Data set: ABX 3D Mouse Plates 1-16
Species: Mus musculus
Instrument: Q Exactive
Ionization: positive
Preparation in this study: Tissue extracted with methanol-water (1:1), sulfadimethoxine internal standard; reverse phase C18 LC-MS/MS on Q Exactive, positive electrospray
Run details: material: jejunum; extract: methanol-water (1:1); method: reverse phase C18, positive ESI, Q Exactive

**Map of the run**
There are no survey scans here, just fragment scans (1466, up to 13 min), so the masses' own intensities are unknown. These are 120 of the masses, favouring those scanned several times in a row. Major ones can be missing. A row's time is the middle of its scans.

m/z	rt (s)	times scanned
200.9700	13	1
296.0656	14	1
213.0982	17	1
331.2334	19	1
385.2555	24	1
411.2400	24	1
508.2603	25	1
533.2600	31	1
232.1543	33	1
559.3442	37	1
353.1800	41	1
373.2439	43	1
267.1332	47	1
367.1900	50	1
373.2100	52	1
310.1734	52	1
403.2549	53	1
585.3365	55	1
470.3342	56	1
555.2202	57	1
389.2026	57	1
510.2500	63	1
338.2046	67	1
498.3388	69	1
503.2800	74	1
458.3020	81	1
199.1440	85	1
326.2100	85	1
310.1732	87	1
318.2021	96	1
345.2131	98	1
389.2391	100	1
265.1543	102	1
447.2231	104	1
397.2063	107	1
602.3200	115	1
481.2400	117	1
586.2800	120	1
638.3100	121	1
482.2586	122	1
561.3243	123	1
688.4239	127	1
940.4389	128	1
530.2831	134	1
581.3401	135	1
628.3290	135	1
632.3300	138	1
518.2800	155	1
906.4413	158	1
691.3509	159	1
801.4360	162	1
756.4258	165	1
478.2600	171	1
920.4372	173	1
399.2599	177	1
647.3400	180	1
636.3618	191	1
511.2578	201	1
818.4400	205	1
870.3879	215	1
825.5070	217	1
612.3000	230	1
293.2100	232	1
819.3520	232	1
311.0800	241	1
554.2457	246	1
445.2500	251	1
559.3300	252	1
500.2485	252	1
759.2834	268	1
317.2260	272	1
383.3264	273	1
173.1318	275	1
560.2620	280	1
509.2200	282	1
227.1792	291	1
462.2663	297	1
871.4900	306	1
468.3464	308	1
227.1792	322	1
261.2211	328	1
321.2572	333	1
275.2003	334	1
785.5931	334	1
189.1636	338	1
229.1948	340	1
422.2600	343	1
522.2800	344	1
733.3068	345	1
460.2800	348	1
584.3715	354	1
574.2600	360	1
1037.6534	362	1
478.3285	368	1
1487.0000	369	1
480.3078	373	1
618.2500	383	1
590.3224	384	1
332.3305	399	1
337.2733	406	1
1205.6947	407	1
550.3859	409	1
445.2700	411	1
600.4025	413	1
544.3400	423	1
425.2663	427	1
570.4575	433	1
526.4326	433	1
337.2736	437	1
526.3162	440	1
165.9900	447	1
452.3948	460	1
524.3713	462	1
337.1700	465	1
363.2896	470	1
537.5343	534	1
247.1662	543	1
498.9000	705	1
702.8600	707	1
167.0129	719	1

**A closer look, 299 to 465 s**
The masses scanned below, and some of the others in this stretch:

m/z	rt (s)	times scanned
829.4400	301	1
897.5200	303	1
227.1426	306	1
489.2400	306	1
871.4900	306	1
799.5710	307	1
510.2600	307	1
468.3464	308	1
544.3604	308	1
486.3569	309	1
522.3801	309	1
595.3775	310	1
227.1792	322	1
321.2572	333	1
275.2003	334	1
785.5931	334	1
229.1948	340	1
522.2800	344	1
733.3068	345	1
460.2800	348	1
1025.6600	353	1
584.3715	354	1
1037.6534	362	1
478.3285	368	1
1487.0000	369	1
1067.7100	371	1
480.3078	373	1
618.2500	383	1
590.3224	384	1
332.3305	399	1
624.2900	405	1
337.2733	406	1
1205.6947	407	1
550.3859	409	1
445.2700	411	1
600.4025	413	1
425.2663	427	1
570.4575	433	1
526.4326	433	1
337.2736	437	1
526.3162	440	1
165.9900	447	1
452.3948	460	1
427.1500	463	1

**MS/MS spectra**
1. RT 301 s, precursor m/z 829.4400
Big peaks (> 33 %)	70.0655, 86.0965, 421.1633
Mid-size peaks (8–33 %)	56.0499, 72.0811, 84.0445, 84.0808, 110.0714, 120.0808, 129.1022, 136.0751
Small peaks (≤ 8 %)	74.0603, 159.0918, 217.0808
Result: Low-mass fragments fit 159.0918 C10H11N2+, 120.0808 C8H10N+, 110.0714 C5H8N3+, 86.0965 C5H12N+, 84.0808 C5H10N+, 84.0445 C4H6NO+, 72.0811 C4H10N+, 70.0655 C4H8N+, 56.0499 C3H6N+.

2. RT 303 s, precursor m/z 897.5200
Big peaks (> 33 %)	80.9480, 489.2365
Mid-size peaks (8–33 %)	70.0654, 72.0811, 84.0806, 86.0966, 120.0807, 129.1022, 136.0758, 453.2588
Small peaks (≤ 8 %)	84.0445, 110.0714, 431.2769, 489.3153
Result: Low-mass fragments fit 136.0758 C8H10NO+, 120.0807 C8H10N+, 110.0714 C5H8N3+, 86.0966 C5H12N+, 84.0806 C5H10N+, 84.0445 C4H6NO+, 72.0811 C4H10N+, 70.0654 C4H8N+.

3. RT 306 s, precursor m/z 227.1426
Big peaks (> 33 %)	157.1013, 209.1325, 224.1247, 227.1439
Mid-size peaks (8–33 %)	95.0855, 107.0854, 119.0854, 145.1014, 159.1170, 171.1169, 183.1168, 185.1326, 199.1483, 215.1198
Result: Composition C16H19O+; not identified further. Confidence 0.96.
Annotated peaks:
95.0855: C7H11+
107.0854: C8H11+
119.0854: C9H11+
145.1014: C11H13+ (loss of C5H6O)
157.1013: C12H13+ (loss of C4H6O)
159.1170: C12H15+ (loss of C4H4O)
171.1169: C13H15+ (loss of C3H4O)
183.1168: C14H15+ (loss of C2H4O)
185.1326: C14H17+ (loss of C2H2O)
199.1483: C15H19+ (loss of CO)
209.1325: C16H17+ (loss of H2O)
227.1439: precursor

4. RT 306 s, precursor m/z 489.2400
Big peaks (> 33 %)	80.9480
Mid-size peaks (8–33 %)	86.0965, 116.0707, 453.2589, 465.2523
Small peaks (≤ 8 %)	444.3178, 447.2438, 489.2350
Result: Low-mass fragments fit 116.0707 C5H10NO2+, 86.0965 C5H12N+.

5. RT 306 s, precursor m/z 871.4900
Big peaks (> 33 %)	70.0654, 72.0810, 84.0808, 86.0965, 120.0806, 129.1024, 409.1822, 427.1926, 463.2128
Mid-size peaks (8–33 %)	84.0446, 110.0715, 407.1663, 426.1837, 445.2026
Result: Low-mass fragments fit 120.0806 C8H10N+, 110.0715 C5H8N3+, 86.0965 C5H12N+, 84.0808 C5H10N+, 84.0446 C4H6NO+, 72.0810 C4H10N+, 70.0654 C4H8N+.

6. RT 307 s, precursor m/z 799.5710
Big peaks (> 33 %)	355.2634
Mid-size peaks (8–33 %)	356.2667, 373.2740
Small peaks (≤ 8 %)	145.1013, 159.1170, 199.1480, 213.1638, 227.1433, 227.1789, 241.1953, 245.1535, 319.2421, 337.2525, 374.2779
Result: Ion formula probably C48H79O9+. This ion alone may not settle the call. Confidence 0.88.
Annotated peaks:
159.1170: C12H15+
199.1480: C15H19+
213.1638: C16H21+
245.1535: C16H21O2+
319.2421: C24H31+
337.2525: C24H33O+
355.2634: C24H35O2+
373.2740: C24H37O3+

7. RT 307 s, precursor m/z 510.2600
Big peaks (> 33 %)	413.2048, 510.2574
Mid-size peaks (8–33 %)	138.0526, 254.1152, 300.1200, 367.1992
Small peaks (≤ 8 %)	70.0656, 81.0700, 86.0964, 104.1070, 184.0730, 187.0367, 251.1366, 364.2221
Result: C26H37N3NaO6+; most likely C26H37N3O6 as [M+Na]+. No structure assigned. Confidence 0.77.
Annotated peaks:
70.0656: C4H8N+
81.0700: C6H9+
86.0964: C5H12N+
104.1070: C5H14NO+
138.0526: C5H9NNaO2+
187.0367: C9H8NaO3+
251.1366: C11H20N2NaO3+
254.1152: C14H17NNaO2+
367.1992: C20H28N2NaO3+
413.2048: C21H30N2NaO5+ (loss of C5H7NO)
510.2574: precursor

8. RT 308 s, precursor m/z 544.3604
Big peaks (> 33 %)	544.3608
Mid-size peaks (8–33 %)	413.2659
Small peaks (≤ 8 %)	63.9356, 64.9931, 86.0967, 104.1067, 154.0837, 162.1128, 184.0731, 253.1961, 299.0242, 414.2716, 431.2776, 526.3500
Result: Losses from the precursor: H2O to 526.3500. Low-mass fragments fit 162.1128 C7H16NO3+, 104.1067 C5H14NO+, 86.0967 C5H12N+. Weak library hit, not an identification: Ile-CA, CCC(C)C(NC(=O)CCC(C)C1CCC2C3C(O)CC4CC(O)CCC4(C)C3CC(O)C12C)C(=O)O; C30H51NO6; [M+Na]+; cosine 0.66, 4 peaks.

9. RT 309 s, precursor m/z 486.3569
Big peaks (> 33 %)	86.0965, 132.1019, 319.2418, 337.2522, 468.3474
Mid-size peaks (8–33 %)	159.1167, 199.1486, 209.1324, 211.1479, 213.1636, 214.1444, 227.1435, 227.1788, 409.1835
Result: [M+H-2H2O]+ of C30H51NO6; probably Leucocholic acid, CC(C)CC(NC(=O)CCC(C)C1CCC2C3C(O)CC4CC(O)CCC4(C)C3CC(O)C12C)C(=O)O or a near isomer. Confidence 0.86. Likely class: Steroids and steroid derivatives.
Annotated peaks:
86.0965: C5H12N+
132.1019: C6H14NO2+
159.1167: C12H15+
199.1486: C15H19+
209.1324: C16H17+
211.1479: C16H19+
213.1636: C16H21+
214.1444: C11H20NO3+
227.1435: C16H19O+
227.1788: C17H23+
337.2522: C24H33O+
468.3474: C30H46NO3+ (loss of H2O)
Possible structures for C30H51NO6 [M+H-2H2O]+ (probability):
Leucocholic acid, CC(C)CC(NC(=O)CCC(C)C1CCC2C3C(O)CC4CC(O)CCC4(C)C3CC(O)C12C)C(=O)O (0.47)
Ile-CA, CCC(C)C(NC(=O)CCC(C)C1CCC2C3C(O)CC4CC(O)CCC4(C)C3CC(O)C12C)C(=O)O (0.21)
none of these (0.32)

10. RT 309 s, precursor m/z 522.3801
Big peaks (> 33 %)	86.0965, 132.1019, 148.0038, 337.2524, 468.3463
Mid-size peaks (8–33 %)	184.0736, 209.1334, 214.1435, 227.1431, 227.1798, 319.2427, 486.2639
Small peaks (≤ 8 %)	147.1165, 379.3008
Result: Appears at about the same time as scan 9, and the two masses fit one molecule, C30H51NO6, as [M+H-2H2O]+ there and [M+H]+ here. Leucocholic acid, CC(C)CC(NC(=O)CCC(C)C1CCC2C3C(O)CC4CC(O)CCC4(C)C3CC(O)C12C)C(=O)O or a close isomer (C30H51NO6, [M+H]+). Confidence 0.90. Likely class: Steroids and steroid derivatives.
Annotated peaks:
86.0965: C5H12N+
132.1019: C6H14NO2+
147.1165: C11H15+
209.1334: C16H17+
214.1435: C11H20NO3+
227.1431: C16H19O+
227.1798: C17H23+
379.3008: C27H39O+
468.3463: C30H46NO3+ (loss of 3 H2O)
Possible structures for C30H51NO6 [M+H]+ (probability):
Leucocholic acid, CC(C)CC(NC(=O)CCC(C)C1CCC2C3C(O)CC4CC(O)CCC4(C)C3CC(O)C12C)C(=O)O (0.07)
Ile-CA, CCC(C)C(NC(=O)CCC(C)C1CCC2C3C(O)CC4CC(O)CCC4(C)C3CC(O)C12C)C(=O)O (0.06)
CC(CCC(=O)NCCCCCC(=O)O)C1CCC2C3C(O)CC4CC(O)CCC4(C)C3CC(O)C12C (0.06)
CCC(C)C(NC(=O)CCC(C)C1CCC2C3CC(O)C4CC(O)CCC4(C)C3CC(O)C12C)C(=O)O (0.03)
COC(=O)C(NC(=O)CCC(C)C1CCC2C3C(O)CC4CC(O)CCC4(C)C3CC(O)C12C)C(C)C (0.03)
none of these (0.75)

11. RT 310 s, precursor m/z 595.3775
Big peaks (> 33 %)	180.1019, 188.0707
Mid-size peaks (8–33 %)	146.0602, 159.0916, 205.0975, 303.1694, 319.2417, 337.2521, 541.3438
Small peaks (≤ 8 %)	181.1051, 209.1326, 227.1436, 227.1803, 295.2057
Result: Low-mass fragments fit 159.0916 C10H11N2+. Formula candidates: C32H55N2O6S+ 0.10.

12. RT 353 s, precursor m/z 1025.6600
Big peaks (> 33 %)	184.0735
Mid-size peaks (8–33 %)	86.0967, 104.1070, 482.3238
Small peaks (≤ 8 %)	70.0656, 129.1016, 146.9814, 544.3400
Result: Low-mass fragments fit 104.1070 C5H14NO+, 86.0967 C5H12N+.

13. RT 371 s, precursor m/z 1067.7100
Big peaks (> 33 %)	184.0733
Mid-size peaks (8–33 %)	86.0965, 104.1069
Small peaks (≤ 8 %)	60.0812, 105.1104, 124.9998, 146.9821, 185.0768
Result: Low-mass fragments fit 104.1069 C5H14NO+, 86.0965 C5H12N+.

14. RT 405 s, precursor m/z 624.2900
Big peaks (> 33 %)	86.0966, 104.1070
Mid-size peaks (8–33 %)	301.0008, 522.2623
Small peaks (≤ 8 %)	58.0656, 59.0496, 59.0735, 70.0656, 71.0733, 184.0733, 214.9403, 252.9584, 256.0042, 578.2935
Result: Low-mass fragments fit 104.1070 C5H14NO+, 86.0966 C5H12N+, 58.0656 C3H8N+.

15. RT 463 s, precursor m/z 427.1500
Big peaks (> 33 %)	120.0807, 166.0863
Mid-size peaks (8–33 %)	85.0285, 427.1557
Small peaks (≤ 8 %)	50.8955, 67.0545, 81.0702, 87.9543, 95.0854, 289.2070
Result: Formula candidates: C22H23N2O7+ 0.78; C23H27N2O2S2+ 0.10. If right, neutral C22H22N2O7, [M+H]+. Under C22H23N2O7+: fragment formulas: 166.0863 C9H12NO2+, 120.0807 C8H10N+, 95.0854 C7H11+, 85.0285 C4H5O2+, 81.0702 C6H9+, 67.0545 C5H7+.

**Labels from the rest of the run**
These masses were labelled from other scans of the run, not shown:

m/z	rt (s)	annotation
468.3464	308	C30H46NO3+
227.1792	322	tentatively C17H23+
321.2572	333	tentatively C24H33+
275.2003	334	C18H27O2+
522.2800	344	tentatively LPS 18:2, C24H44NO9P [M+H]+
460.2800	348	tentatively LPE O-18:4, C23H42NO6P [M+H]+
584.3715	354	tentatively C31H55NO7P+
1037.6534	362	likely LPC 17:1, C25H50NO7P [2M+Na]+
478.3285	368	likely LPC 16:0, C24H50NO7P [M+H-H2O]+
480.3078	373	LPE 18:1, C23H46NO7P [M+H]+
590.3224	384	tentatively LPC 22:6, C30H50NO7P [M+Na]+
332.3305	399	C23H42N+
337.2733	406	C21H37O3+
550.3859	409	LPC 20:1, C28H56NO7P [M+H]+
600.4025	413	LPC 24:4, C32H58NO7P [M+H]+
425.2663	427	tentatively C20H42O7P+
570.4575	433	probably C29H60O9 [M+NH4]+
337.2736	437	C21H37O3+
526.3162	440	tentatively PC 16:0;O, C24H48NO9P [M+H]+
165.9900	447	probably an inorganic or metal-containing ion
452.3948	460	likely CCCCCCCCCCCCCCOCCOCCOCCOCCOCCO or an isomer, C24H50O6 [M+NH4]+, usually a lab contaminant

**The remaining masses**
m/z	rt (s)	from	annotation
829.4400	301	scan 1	unknown
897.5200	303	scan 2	unknown
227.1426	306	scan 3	C16H19O+
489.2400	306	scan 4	unknown
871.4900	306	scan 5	unknown
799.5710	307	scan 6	tentatively C48H79O9+
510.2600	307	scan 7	probably C26H37N3O6 [M+Na]+
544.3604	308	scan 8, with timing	probably [M+Na]+ of the molecule that gives 522.3801 (Leucocholic acid or an isomer)
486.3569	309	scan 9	likely Leucocholic acid or an isomer, C30H51NO6 [M+H-2H2O]+
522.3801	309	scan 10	Leucocholic acid or an isomer, C30H51NO6 [M+H]+
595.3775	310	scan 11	unknown
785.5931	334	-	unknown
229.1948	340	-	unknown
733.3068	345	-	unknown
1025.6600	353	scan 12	unknown
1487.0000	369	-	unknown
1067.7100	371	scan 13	unknown
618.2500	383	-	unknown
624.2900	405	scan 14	unknown
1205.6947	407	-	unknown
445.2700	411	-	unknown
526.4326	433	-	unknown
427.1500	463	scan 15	unknown

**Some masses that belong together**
- At 309 s, 2 masses probably come from one molecule, Leucocholic acid or an isomer (C30H51NO6): 522.3801 [M+H]+ and 544.3604 [M+Na]+.